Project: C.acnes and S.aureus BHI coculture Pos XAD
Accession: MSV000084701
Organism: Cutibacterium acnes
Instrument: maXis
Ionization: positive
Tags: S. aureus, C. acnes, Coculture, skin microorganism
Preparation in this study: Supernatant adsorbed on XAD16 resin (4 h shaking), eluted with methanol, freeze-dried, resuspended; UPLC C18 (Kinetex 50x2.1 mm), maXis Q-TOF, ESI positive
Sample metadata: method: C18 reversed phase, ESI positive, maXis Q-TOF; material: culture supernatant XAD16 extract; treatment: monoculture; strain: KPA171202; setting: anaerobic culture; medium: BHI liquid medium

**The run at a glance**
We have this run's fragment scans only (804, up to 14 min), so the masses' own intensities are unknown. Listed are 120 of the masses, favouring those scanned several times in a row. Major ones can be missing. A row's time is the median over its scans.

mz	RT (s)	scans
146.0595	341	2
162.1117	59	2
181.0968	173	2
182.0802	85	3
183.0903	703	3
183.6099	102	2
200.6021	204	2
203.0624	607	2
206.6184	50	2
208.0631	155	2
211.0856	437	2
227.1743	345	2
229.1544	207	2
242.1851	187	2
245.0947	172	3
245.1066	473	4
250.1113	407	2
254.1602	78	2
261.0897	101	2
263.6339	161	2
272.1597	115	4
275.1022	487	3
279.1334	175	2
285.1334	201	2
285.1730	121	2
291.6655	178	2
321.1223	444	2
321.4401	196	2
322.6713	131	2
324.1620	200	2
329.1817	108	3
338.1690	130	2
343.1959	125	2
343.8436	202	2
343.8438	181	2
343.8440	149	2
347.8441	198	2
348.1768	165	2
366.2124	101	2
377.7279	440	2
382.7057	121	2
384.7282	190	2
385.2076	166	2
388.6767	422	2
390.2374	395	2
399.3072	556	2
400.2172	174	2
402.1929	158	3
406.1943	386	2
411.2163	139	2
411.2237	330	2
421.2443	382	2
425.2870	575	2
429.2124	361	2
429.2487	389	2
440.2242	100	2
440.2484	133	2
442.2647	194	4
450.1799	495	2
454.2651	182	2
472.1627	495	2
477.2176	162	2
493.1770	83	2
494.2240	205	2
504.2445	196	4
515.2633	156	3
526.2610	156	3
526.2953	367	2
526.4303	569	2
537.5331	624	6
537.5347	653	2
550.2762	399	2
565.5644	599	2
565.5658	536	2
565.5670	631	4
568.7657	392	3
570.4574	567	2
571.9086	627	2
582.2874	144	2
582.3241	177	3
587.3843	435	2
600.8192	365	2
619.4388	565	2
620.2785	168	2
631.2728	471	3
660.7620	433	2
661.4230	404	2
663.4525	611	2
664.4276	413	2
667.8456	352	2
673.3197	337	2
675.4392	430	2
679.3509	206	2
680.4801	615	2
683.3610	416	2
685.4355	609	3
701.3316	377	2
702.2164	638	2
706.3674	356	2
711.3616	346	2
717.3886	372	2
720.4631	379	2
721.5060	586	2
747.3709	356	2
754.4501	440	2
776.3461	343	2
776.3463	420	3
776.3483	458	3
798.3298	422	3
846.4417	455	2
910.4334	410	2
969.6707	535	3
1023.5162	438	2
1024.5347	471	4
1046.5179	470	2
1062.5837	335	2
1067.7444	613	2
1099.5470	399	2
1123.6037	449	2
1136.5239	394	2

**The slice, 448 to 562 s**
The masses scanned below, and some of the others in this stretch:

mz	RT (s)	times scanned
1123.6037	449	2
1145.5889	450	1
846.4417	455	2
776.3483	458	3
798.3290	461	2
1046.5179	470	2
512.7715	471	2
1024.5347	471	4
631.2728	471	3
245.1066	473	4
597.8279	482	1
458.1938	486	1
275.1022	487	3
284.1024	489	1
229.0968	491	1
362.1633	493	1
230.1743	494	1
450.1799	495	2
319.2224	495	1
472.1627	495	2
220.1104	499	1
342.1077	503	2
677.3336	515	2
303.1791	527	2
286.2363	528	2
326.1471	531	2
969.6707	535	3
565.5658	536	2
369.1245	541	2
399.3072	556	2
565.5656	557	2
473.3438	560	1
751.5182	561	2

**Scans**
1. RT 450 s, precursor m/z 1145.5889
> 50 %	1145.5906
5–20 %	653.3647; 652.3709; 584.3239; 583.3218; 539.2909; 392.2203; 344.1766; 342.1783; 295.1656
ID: C59H89N2O20+; most likely C59H88N2O20 as [M+H]+. No structure assigned. This scan alone may not settle the call.
Ranked candidates for C59H88N2O20 [M+H]+: efrotomycin, CC=CC=CC1OC(O)(C(CC)C(=O)NCC=CC=C(C)C(OC)C(C)C2OC(C=CC=CC=C(C)C(=O)c3c(O)ccn(C)c3=O)C(O)C2O)C(O)C(OC2OC(C)C(OC3OC(C)C(OC)C(O)C3OC)C(OC)C2O)C1(C)C, p=0.34; other, p=0.66
Assigned peaks: 1145.5906 = C59H89N2O20+ precursor; 652.3709 = C27H58NO16+; 392.2203 = C25H30NO3+; 342.1783 = C16H26N2O6+•; 295.1656 = C15H23N2O4+

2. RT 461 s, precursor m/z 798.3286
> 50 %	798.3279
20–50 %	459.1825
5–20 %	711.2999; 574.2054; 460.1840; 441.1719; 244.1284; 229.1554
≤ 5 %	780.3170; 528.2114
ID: Best ion formula, uncertain: C35H49N7NaO13+. This ion alone may not settle the call.
Assigned peaks: 798.3279 = C35H49N7NaO13+ precursor; 780.3170 = C35H47N7NaO12+ (H2O lost); 229.1554 = C14H22NaO+

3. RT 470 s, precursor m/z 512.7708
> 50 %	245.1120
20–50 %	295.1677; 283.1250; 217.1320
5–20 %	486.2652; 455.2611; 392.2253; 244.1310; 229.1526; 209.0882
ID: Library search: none. No formula scored well.

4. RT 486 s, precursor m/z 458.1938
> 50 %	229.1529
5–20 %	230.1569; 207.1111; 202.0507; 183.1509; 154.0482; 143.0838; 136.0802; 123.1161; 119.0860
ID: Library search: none. No formula scored well. Low-mass fragments fit 123.1161 C9H15+, 119.0860 C9H11+.

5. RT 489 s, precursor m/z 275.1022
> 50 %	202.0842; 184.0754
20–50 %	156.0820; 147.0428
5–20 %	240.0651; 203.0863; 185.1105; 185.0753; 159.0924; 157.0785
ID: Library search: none. Formula candidates: C14H15N2O4+, score 0.85. The first would be C14H14N2O4 as [M+H]+. Under C14H15N2O4+: assigned product ions: 240.0651 C14H10NO3+, 202.0842 C12H12NO2+, 184.0754 C12H10NO+, 147.0428 C9H7O2+. Neutral losses: H2O + NH3 to 240.0651.

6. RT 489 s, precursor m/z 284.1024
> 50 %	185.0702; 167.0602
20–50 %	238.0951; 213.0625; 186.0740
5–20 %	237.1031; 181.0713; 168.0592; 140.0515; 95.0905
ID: Tentatively 2-(9H-pyrido[3,4-b]indole-3-carbonylamino)propanoic acid, CC(NC(=O)c1cc2c(cn1)[nH]c1ccccc12)C(=O)O (C15H13N3O3, [M+H]+). Likely class: Indoles and derivatives.
Ranked candidates for C15H13N3O3 [M+H]+: 2-(9H-pyrido[3,4-b]indole-3-carbonylamino)propanoic acid, CC(NC(=O)c1cc2c(cn1)[nH]c1ccccc12)C(=O)O, p=0.50; CC(NC(=O)c1nccc2c1[nH]c1ccccc12)C(=O)O (in silico), p=0.08; other, p=0.42
Assigned peaks: 238.0951 = C14H12N3O+ (CH2O2 lost); 185.0702 = C11H9N2O+ (C4H5NO2 lost); 167.0602 = C11H7N2+

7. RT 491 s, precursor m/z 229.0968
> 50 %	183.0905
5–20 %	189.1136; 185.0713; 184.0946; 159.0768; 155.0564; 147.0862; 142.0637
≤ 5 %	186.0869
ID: Best ion formula, uncertain: C13H13N2O2+. The call may need more than this one scan.
Ranked candidates for C13H12N2O2 [M+H]+: CC1=NC(C(=O)O)Cc2c1[nH]c1ccccc21, p=0.32; other, p=0.68
Assigned peaks: 185.0713 = C11H9N2O+ (C2H4O lost); 183.0905 = C12H11N2+ (CH2O2 lost); 142.0637 = C10H8N+ (C3H5NO2 lost)

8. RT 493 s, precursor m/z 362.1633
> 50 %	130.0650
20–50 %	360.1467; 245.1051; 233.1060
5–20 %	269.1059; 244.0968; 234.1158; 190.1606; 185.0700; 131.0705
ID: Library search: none. No formula scored well. Low-mass fragments fit 130.0650 C9H8N+.

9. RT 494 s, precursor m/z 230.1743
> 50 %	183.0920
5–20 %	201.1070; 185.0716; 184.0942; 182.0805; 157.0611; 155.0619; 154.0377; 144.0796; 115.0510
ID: Composition C12H24NO3+; not identified further. Some main peaks are unassigned, so the spectrum may be mixed.

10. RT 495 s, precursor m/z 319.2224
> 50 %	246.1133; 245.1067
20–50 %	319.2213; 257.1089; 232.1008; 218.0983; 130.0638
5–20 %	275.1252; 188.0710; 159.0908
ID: Best ion formula, uncertain: C18H32NaO3+. This ion alone may not settle the call. Some main peaks are unassigned, so the spectrum may be mixed.

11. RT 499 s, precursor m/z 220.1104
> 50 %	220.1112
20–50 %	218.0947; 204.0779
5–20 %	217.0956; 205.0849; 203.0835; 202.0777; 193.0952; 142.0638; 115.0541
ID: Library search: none. No formula scored well. Neutral losses: NH3 to 203.0835, C6H6 to 142.0638. Low-mass fragments fit 142.0638 C10H8N+, 115.0541 C9H7+.

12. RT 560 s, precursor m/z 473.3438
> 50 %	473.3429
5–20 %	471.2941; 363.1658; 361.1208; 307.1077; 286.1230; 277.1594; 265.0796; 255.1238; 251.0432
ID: Best ion formula, uncertain: C24H50NaO7+. This ion alone may not settle the call.

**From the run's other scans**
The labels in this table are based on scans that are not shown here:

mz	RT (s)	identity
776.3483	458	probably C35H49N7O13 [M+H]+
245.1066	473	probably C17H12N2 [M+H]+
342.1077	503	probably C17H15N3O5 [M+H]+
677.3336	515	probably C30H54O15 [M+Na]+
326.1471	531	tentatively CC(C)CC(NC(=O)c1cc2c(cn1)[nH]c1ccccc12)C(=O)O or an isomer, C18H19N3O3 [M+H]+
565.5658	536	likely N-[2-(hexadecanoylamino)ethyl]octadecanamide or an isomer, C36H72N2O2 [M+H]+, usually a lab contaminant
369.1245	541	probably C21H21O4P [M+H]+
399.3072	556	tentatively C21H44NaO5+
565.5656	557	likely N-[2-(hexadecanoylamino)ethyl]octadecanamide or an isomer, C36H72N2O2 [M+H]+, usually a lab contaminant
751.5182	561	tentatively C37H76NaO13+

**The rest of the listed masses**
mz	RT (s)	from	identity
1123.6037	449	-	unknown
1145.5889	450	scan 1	probably C59H88N2O20 [M+H]+
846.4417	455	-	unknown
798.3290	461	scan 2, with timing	probably [M+Na]+ of the molecule that gives 776.3483 (C35H49N7O13)
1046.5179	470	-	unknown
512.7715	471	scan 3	unknown
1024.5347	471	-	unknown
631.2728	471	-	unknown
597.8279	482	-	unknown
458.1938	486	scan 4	unknown
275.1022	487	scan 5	unknown
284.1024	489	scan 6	tentatively 2-(9H-pyrido[3,4-b]indole-3-carbonylamino)propanoic acid, C15H13N3O3 [M+H]+
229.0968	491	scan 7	tentatively C13H13N2O2+
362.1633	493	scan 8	unknown
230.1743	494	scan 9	probably C12H24NO3+ (the spectrum may be mixed)
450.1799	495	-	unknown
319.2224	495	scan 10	tentatively C18H32NaO3+ (the spectrum may be mixed)
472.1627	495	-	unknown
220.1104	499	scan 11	unknown
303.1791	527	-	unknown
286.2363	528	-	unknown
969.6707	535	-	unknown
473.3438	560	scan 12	tentatively C24H50NaO7+

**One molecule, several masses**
- At 458 s, 2 masses probably come from one molecule, C35H49N7O13: 776.3483 [M+H]+ and 798.3290 [M+Na]+.